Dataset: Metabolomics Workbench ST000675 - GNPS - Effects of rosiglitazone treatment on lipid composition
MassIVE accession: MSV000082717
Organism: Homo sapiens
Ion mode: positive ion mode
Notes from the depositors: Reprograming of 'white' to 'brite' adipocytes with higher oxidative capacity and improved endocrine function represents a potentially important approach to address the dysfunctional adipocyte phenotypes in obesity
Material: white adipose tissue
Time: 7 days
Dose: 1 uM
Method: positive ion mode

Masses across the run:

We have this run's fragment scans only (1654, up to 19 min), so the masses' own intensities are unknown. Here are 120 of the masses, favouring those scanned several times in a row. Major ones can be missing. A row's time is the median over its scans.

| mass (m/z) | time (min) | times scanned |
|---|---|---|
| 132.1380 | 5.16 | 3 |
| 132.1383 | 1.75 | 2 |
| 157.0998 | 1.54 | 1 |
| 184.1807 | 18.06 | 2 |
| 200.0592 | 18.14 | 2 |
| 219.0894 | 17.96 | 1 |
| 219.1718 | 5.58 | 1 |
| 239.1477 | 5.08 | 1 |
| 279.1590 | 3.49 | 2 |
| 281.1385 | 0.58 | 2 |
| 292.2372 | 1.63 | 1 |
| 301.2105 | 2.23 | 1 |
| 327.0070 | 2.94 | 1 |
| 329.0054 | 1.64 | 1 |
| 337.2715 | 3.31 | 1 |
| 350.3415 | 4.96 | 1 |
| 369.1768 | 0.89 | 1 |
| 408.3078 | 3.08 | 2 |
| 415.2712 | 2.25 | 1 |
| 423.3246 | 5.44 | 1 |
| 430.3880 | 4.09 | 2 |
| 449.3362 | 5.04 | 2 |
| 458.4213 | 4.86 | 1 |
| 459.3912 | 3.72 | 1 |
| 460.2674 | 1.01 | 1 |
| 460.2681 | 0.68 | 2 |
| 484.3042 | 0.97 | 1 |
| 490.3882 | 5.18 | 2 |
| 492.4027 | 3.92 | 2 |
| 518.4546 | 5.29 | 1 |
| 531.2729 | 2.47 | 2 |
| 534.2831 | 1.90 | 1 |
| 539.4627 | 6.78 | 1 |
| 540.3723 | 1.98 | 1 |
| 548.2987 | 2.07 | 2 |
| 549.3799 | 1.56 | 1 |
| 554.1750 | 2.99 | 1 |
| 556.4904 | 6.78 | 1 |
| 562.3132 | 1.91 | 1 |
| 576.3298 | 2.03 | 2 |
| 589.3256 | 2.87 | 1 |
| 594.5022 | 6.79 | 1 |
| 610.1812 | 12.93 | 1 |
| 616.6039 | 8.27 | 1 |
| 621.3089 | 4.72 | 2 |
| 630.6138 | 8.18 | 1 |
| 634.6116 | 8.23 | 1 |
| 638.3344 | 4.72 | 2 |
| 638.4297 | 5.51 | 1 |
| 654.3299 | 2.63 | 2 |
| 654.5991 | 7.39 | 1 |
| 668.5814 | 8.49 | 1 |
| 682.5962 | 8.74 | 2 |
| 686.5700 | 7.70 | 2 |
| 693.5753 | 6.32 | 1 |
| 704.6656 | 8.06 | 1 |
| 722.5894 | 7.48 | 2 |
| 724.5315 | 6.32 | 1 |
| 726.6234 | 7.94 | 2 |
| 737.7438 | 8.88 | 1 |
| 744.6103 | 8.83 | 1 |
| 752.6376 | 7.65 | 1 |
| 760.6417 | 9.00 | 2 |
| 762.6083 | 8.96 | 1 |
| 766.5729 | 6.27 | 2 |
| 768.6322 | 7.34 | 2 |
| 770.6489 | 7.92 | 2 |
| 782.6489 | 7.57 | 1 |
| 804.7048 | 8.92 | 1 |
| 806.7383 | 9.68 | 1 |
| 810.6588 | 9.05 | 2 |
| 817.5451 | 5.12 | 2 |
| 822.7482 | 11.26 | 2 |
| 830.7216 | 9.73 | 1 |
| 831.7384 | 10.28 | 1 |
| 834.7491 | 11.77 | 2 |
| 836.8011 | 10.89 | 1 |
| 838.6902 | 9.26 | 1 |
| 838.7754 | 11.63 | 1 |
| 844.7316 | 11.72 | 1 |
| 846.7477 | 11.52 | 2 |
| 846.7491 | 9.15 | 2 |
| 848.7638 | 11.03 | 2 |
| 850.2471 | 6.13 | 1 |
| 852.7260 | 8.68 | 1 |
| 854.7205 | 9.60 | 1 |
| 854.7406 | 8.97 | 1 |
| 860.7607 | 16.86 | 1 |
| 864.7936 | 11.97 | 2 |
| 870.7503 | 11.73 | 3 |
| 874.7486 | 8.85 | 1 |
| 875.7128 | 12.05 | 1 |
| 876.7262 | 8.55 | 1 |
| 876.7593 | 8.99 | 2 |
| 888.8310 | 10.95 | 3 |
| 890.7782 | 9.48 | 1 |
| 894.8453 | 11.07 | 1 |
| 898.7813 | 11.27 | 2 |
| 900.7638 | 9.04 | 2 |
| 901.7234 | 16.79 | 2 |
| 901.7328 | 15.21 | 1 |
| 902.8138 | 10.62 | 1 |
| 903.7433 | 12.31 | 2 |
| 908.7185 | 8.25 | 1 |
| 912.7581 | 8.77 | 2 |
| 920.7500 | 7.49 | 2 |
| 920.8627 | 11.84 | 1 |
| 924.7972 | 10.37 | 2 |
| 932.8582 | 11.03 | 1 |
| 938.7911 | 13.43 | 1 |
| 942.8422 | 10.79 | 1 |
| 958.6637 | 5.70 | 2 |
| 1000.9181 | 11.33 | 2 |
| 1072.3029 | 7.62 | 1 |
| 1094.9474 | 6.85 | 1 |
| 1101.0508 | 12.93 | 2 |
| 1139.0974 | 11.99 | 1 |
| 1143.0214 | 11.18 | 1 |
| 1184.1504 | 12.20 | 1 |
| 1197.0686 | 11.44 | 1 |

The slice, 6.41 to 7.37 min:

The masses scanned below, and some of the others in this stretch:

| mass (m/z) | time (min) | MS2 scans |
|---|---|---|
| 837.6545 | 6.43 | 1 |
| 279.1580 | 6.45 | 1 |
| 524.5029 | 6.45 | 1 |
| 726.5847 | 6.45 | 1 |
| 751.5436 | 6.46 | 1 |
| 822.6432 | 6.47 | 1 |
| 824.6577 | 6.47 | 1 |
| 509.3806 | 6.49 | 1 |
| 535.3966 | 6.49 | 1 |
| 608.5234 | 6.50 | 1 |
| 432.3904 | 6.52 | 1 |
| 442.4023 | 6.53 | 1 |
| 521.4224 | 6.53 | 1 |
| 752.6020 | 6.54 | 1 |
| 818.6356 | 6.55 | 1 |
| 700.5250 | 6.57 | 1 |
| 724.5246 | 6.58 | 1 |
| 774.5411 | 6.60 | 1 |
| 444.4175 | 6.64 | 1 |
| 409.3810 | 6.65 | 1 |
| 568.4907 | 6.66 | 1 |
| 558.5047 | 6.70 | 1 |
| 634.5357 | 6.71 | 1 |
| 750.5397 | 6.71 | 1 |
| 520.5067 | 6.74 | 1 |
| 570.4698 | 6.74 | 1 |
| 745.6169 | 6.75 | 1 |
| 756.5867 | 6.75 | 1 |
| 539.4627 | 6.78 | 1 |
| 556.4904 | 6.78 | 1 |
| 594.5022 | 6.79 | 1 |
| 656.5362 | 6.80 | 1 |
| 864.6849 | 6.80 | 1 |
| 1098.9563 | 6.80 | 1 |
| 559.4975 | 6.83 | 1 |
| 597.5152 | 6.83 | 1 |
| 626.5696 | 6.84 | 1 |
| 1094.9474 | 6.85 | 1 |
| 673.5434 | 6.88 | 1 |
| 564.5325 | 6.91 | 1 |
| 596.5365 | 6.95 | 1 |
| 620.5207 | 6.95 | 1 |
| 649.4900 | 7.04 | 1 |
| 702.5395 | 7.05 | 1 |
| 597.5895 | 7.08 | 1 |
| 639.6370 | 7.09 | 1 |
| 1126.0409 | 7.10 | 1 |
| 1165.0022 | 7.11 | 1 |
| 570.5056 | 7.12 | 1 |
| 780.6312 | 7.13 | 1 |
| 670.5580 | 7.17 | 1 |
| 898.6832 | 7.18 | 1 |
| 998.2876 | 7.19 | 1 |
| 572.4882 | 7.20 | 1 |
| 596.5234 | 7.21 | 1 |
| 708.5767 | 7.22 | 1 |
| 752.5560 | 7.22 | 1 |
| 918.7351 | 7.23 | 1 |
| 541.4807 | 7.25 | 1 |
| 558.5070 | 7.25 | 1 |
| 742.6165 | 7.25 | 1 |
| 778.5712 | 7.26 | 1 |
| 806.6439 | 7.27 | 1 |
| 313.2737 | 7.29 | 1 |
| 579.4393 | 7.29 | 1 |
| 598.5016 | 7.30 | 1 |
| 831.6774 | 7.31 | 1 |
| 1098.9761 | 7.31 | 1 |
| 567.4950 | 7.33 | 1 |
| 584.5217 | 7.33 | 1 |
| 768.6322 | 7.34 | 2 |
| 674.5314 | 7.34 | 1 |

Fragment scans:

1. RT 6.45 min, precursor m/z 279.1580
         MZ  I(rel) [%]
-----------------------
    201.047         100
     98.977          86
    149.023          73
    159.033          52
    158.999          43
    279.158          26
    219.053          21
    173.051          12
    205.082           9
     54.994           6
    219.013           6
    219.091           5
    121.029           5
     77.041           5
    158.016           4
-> Likely calcium adduct ion: CaC10H27N2O4+. (p = 0.73)

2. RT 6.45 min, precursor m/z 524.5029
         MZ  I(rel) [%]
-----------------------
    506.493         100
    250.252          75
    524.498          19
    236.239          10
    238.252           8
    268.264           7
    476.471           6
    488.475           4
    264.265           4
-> A weak lead: Cer 33:1;O2, C33H65NO3, [M+H]+. (p = 0.52).
Annotated peaks: 506.493 C33H64NO2+ loss of H2O | 268.264 C17H34NO+ | 250.252 C17H32N+ | 238.252 C16H32N+ | 236.239 C16H30N+

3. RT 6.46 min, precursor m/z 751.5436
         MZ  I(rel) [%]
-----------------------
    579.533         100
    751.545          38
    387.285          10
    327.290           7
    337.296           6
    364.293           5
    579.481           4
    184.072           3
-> Ion formula probably C40H80O10P+.
Annotated peaks: 751.545 C40H80O10P+ precursor | 327.290 C20H39O3+

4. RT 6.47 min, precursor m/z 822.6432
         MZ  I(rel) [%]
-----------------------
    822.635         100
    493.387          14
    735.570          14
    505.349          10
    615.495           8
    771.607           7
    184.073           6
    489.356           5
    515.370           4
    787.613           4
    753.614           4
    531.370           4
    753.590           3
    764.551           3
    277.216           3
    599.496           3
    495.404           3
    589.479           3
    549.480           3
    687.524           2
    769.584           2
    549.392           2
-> Losses from the precursor: H2O + NH3 to 787.613. Formula: undetermined. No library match.

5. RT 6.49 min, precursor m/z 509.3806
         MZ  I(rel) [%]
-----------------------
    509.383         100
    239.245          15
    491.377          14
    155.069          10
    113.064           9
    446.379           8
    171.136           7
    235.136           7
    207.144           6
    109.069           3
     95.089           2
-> Ion formula C30H53O6+; adduct and structure open. A better scan would help confirm this.

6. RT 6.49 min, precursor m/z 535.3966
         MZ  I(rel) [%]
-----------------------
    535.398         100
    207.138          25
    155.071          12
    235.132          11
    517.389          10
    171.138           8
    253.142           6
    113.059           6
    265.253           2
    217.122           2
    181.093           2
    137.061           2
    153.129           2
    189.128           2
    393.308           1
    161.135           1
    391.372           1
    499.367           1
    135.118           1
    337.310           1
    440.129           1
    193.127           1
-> Likely formula C32H54O6 ([M+H]+, ion C32H55O6+). (p = 0.87).
Annotated peaks: 535.398 C32H55O6+ precursor | 517.389 C32H53O5+ loss of H2O | 337.310 C22H41O2+ loss of C10H14O4 | 265.253 C18H33O+ | 217.122 C14H17O2+ | 207.138 C13H19O2+ | 189.128 C13H17O+ | 171.138 C10H19O2+ | 155.071 C8H11O3+ | 153.129 C10H17O+ | 137.061 C8H9O2+ | 135.118 C10H15+ | 113.059 C6H9O2+

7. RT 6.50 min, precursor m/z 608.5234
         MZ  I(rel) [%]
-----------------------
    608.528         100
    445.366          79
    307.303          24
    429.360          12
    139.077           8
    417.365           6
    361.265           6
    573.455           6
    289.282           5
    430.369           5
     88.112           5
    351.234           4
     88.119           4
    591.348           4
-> Fragments with one fitting formula: 139.077 C8H11O2+, 88.112 C5H14N+. Formula: undetermined. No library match.

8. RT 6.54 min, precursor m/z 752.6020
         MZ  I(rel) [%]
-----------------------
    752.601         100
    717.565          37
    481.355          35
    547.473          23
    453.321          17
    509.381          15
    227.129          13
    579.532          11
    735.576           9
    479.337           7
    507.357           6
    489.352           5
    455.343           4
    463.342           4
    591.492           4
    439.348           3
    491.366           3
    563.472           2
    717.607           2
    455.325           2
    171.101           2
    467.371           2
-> Ion formula probably C44H82NO8+.
Annotated peaks: 752.601 C44H82NO8+ precursor | 735.576 C44H79O8+ loss of NH3 | 717.565 C44H77O7+ loss of H2O + NH3 | 579.532 C37H71O4+ loss of C7H11NO4 | 563.472 C35H63O5+ loss of C9H19NO3 | 547.473 C35H63O4+ | 509.381 C30H53O6+ | 481.355 C28H49O6+ | 479.337 C28H47O6+ | 467.371 C28H51O5+ | 463.342 C28H47O5+ | 453.321 C26H45O6+ | 227.129 C12H19O4+ | 171.101 C9H15O3+

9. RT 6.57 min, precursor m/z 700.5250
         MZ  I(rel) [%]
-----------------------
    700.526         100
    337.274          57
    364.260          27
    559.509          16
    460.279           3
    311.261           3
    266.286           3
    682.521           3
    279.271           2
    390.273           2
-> A weak lead: PE O-34:3, C39H74NO7P, [M+H]+. (p = 0.58).
Annotated peaks: 700.526 C39H75NO7P+ precursor | 682.521 C39H73NO6P+ loss of H2O | 559.509 C37H67O3+ loss of C2H8NO4P | 364.260 C18H39NO4P+ | 337.274 C21H37O3+ | 311.261 C19H35O3+ | 266.286 C18H36N+

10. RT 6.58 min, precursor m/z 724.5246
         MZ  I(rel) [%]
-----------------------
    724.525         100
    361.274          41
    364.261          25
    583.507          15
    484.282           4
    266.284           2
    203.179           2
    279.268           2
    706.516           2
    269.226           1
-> A weak lead: PE O-36:5, C41H74NO7P, [M+H]+. (p = 0.59).
Annotated peaks: 724.525 C41H75NO7P+ precursor | 706.516 C41H73NO6P+ loss of H2O | 583.507 C39H67O3+ loss of C2H8NO4P | 484.282 C25H43NO6P+ | 364.261 C18H39NO4P+ | 361.274 C23H37O3+ | 279.268 C19H35O+ | 266.284 C18H36N+ | 203.179 C15H23+

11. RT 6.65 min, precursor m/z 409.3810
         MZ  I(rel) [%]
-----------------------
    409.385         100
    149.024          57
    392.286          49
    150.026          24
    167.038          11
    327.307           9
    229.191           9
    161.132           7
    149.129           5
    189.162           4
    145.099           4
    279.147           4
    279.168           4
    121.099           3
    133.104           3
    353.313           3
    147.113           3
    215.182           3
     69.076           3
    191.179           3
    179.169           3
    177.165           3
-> Ion formula probably C30H49+. This ion alone may not settle the call.

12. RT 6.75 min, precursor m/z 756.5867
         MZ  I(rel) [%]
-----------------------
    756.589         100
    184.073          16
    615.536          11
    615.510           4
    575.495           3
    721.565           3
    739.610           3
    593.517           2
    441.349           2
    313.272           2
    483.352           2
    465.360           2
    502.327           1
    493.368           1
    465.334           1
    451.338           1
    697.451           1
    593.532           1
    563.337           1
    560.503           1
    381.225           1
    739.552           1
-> Ion formula probably C43H83NO7P+. (p = 0.73).
Annotated peaks: 756.589 C43H83NO7P+ precursor | 615.536 C40H71O4+ | 615.510 C36H72O5P+ loss of C7H11NO2 | 560.503 C36H66NO3+ loss of C7H17O4P | 502.327 C26H49NO6P+ | 493.368 C26H54O6P+ | 465.334 C24H50O6P+ | 451.338 C27H48O3P+ | 441.349 C26H50O3P+ | 313.272 C19H37O3+ | 184.073 C5H15NO4P+

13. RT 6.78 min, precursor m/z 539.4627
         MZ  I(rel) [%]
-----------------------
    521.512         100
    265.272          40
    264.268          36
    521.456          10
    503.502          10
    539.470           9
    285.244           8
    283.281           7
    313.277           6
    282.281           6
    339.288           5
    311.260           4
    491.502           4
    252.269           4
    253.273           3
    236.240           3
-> Ion formula probably C33H63O5+. Much of the strong signal is not assigned to this ion.

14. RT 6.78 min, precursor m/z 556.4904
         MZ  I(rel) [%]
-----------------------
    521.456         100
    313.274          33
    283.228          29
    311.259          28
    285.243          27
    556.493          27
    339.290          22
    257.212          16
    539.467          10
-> Lipid: DG 30:1 (C33H62O5, [M+NH4]+). Sum composition; the individual chains are not resolved.
Annotated peaks: 556.493 C33H66NO5+ precursor | 539.467 C33H63O5+ loss of NH3 | 521.456 C33H61O4+ loss of H2O + NH3 | 339.290 C21H39O3+ | 313.274 C19H37O3+ | 311.259 C19H35O3+ | 285.243 C17H33O3+ | 283.228 C17H31O3+ | 257.212 C15H29O3+

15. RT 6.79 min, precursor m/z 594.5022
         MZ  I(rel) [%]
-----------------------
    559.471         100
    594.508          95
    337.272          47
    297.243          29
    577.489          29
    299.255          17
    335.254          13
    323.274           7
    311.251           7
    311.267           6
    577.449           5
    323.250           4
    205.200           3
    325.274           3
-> Likely formula C36H64O5 ([M+NH4]+, ion C36H68NO5+). (p = 0.98). Likely class: Glycerolipids.
Annotated peaks: 594.508 C36H68NO5+ precursor | 577.489 C36H65O5+ loss of NH3 | 559.471 C36H63O4+ loss of H2O + NH3 | 337.272 C21H37O3+ | 323.274 C24H35+ | 297.243 C18H33O3+

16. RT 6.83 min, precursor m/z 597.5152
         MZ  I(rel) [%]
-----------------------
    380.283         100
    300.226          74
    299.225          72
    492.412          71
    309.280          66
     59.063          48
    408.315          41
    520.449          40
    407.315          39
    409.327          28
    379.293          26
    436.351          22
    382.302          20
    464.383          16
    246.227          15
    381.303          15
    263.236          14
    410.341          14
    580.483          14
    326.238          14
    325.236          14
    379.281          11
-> Ion formula probably C35H69N2O5+. This ion alone may not settle the call.

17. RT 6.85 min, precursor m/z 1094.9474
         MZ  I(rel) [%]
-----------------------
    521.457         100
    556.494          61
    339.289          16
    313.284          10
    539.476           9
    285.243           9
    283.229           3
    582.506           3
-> Appears at about the same time as scan 14, and the two masses fit one molecule, C33H62O5, as [M+NH4]+ there and [2M+NH4]+ here. So this ion is probably C66H128NO10+.

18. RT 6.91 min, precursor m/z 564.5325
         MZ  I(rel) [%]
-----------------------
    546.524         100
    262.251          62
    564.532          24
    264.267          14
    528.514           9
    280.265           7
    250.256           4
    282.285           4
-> A weak lead: Cer 36:2;O2, C36H69NO3, [M+H]+. (p = 0.58).
Annotated peaks: 564.532 C36H70NO3+ precursor | 546.524 C36H68NO2+ loss of H2O | 528.514 C36H66NO+ loss of 2 H2O | 280.265 C18H34NO+ | 264.267 C18H34N+ | 250.256 C17H32N+

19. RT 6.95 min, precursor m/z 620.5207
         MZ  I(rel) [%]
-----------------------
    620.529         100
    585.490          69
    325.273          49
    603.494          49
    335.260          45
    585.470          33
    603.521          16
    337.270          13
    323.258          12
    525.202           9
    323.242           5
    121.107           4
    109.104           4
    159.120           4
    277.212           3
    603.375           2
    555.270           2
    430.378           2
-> Ion formula C38H70NO5+; adduct and structure open. A better scan would help confirm this. (p = 0.97).
Annotated peaks: 620.529 C38H70NO5+ precursor | 585.490 C38H65O4+ loss of H2O + NH3 | 335.260 C21H35O3+ | 325.273 C20H37O3+ | 323.258 C20H35O3+

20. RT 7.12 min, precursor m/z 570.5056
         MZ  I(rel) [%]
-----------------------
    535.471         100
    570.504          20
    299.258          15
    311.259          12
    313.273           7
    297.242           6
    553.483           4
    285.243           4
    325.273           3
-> Likely formula C34H64O5 ([M+NH4]+, ion C34H68NO5+). (p = 0.97). Likely class: Glycerolipids.
Annotated peaks: 553.483 C34H65O5+ loss of NH3 | 535.471 C34H63O4+ loss of H2O + NH3 | 313.273 C19H37O3+ | 311.259 C19H35O3+ | 299.258 C18H35O3+ | 297.242 C18H33O3+ | 285.243 C17H33O3+

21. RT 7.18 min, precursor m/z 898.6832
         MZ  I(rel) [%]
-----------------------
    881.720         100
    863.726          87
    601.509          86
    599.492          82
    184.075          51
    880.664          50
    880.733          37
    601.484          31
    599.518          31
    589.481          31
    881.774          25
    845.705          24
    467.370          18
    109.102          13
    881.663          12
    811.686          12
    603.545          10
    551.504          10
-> Losses from the precursor: NH3 to 881.663. Fragments with one fitting formula: 109.102 C8H13+. Formula: undetermined. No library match.

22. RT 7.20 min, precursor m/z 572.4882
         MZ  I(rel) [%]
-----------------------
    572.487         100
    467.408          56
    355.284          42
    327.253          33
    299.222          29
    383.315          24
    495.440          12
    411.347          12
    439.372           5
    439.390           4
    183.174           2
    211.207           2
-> [M+NH4]+ of TG 30:0, C33H62O6 (rule-based lipid annotation).
Annotated peaks: 572.487 C33H66NO6+ precursor | 495.440 C31H59O4+ loss of C2H7NO2 | 467.408 C29H55O4+ loss of C4H11NO2 | 411.347 C25H47O4+ loss of C8H19NO2 | 383.315 C23H43O4+ loss of C10H23NO2 | 355.284 C21H39O4+ | 327.253 C19H35O4+ | 299.222 C17H31O4+ | 183.174 C12H23O+

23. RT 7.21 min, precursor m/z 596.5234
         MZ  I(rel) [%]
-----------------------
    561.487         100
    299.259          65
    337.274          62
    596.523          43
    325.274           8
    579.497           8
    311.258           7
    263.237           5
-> diacylglycerol; DG 15:0_18:2; C36H66O5; [M+NH4]+.
Annotated peaks: 596.523 C36H70NO5+ precursor | 579.497 C36H67O5+ loss of NH3 | 561.487 C36H65O4+ loss of H2O + NH3 | 337.274 C21H37O3+ | 325.274 C20H37O3+ | 311.258 C19H35O3+ | 299.259 C18H35O3+ | 263.237 C18H31O+

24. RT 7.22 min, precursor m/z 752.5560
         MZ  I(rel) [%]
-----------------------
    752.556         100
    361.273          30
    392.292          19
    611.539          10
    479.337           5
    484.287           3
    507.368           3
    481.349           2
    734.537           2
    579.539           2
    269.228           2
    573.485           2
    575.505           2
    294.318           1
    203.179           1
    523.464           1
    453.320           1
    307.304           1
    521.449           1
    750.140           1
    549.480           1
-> Lipid PE O-38:5 (C43H78NO7P, [M+H]+); chains and positions are not fixed. (p = 0.95).
Annotated peaks: 752.556 C43H79NO7P+ precursor | 611.539 C41H71O3+ loss of C2H8NO4P | 579.539 C37H71O4+ loss of C6H8NO3P | 575.505 C37H67O4+ loss of C6H12NO3P | 484.287 C25H43NO6P+ | 481.349 C28H50O4P+ | 392.292 C20H43NO4P+ | 361.273 C23H37O3+ | 294.318 C20H40N+ | 269.228 C20H29+ | 203.179 C15H23+

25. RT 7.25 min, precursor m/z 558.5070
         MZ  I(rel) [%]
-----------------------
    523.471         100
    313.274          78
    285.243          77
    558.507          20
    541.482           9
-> [M+NH4]+ of DG 14:0_16:0, C33H64O5 (rule-based lipid annotation).
Annotated peaks: 558.507 C33H68NO5+ precursor | 541.482 C33H65O5+ loss of NH3 | 523.471 C33H63O4+ loss of H2O + NH3 | 313.274 C19H37O3+ | 285.243 C17H33O3+

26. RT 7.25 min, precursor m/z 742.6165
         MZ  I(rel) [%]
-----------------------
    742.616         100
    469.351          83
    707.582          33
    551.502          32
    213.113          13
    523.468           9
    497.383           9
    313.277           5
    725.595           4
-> Losses from the precursor: H2O + NH3 to 707.582. Formula: undetermined. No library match. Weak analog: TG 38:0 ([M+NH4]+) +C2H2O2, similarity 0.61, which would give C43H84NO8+.

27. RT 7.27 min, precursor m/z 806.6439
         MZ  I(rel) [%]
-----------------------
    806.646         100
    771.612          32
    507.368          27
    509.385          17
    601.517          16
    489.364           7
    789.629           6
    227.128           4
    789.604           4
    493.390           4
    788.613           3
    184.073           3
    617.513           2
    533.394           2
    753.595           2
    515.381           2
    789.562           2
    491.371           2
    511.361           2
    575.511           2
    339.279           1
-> Ion formula C48H88NO8+; adduct and structure open. (p = 0.95). Likely class: Glycerolipids.
Annotated peaks: 806.646 C48H88NO8+ precursor | 789.629 C48H85O8+ loss of NH3 | 771.612 C48H83O7+ loss of H2O + NH3 | 617.513 C39H69O5+ loss of C9H19NO3 | 601.517 C39H69O4+ | 511.361 C29H51O7+ | 509.385 C30H53O6+ | 507.368 C30H51O6+ | 493.390 C30H53O5+ | 227.128 C12H19O4+

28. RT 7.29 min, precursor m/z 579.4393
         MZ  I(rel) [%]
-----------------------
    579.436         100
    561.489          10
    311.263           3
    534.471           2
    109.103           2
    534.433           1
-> Comes out with scan 25, and the two masses fit one molecule, C33H64O5, as [M+NH4]+ there and [M+K]+ here. So this ion is probably C33H64KO5+.

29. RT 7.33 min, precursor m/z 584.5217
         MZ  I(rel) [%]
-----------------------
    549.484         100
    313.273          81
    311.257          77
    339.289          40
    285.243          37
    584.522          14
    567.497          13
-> DG 32:1, C35H66O5, [M+NH4]+; diacylglycerol by its class-specific fragments.
Annotated peaks: 584.522 C35H70NO5+ precursor | 567.497 C35H67O5+ loss of NH3 | 339.289 C21H39O3+ | 313.273 C19H37O3+ | 311.257 C19H35O3+ | 285.243 C17H33O3+

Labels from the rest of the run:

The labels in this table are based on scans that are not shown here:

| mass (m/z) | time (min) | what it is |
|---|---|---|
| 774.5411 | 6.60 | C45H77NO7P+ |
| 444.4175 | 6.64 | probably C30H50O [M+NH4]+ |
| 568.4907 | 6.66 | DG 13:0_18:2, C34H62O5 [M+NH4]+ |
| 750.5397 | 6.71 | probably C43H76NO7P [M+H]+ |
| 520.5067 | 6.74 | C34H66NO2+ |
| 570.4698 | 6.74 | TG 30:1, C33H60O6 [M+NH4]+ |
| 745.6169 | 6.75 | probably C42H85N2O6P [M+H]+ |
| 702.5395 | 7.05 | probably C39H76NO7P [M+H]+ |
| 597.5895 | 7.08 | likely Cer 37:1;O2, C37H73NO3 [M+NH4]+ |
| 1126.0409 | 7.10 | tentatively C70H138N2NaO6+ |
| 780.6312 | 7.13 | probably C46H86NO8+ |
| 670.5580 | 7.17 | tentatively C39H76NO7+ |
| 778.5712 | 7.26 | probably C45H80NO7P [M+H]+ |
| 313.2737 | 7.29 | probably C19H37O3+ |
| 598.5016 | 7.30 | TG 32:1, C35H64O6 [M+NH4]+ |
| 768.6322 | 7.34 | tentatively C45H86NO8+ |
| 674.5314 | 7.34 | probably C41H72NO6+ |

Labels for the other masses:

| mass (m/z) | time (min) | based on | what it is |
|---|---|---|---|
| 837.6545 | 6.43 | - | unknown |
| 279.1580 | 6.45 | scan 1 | probably a calcium adduct ion |
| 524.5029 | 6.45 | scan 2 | tentatively Cer 33:1;O2, C33H65NO3 [M+H]+ |
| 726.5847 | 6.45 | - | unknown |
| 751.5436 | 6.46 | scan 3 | tentatively C40H80O10P+ |
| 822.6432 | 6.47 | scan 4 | unknown |
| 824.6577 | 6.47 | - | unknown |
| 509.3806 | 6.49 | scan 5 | probably C30H53O6+ |
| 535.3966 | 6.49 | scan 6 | probably C32H54O6 [M+H]+ |
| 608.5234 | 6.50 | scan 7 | unknown |
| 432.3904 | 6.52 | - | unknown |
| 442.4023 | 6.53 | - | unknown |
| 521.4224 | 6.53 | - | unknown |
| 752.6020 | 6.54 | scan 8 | tentatively C44H82NO8+ |
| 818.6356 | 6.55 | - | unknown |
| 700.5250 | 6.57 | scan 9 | tentatively PE O-34:3, C39H74NO7P [M+H]+ |
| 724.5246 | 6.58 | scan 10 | tentatively PE O-36:5, C41H74NO7P [M+H]+ |
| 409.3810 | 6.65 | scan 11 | tentatively C30H49+ |
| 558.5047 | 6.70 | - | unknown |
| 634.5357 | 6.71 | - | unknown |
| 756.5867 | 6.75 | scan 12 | tentatively C43H83NO7P+ |
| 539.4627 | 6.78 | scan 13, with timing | probably [M+H]+ of the molecule that gives 556.4904 (DG 30:1) |
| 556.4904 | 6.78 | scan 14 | DG 30:1, C33H62O5 [M+NH4]+ |
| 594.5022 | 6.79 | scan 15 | probably C36H64O5 [M+NH4]+ |
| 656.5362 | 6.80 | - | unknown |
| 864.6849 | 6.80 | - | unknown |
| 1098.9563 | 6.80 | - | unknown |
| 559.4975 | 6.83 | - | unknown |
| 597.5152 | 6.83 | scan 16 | tentatively C35H69N2O5+ |
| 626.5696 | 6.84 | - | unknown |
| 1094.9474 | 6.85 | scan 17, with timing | probably [2M+NH4]+ of the molecule that gives 556.4904 (DG 30:1) |
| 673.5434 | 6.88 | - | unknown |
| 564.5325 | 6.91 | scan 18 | tentatively Cer 36:2;O2, C36H69NO3 [M+H]+ |
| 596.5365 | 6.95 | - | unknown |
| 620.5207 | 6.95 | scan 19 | probably C38H70NO5+ |
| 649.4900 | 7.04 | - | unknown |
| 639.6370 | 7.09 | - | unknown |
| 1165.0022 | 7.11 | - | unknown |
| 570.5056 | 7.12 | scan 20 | probably C34H64O5 [M+NH4]+ |
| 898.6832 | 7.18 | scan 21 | unknown |
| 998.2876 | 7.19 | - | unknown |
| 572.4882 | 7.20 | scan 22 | TG 30:0, C33H62O6 [M+NH4]+ |
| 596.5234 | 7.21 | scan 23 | DG 15:0_18:2, C36H66O5 [M+NH4]+ |
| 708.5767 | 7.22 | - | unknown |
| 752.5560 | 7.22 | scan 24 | PE O-38:5, C43H78NO7P [M+H]+ |
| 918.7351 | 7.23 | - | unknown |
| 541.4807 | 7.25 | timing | probably [M+H]+ of the molecule that gives 558.5070 (DG 14:0_16:0) |
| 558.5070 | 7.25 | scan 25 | DG 14:0_16:0, C33H64O5 [M+NH4]+ |
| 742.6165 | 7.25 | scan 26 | unknown |
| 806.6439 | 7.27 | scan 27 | C48H88NO8+ |
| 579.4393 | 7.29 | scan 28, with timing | probably [M+K]+ of the molecule that gives 558.5070 (DG 14:0_16:0) |
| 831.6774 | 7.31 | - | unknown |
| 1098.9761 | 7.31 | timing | probably [2M+NH4]+ of the molecule that gives 558.5070 (DG 14:0_16:0) |
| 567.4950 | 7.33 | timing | probably [M+H]+ of the molecule that gives 584.5217 (DG 32:1) |
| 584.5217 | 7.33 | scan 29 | DG 32:1, C35H66O5 [M+NH4]+ |

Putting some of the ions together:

- At 6.78 min, 3 masses probably come from one molecule, DG 30:1 (C33H62O5): 556.4904 [M+NH4]+, 539.4627 [M+H]+ and 1094.9474 [2M+NH4]+.
- At 7.25 min, 4 masses probably come from one molecule, DG 14:0_16:0 (C33H64O5): 558.5070 [M+NH4]+, 541.4807 [M+H]+, 579.4393 [M+K]+ and 1098.9761 [2M+NH4]+.
- At 7.33 min, 2 masses probably come from one molecule, DG 32:1 (C35H66O5): 584.5217 [M+NH4]+ and 567.4950 [M+H]+.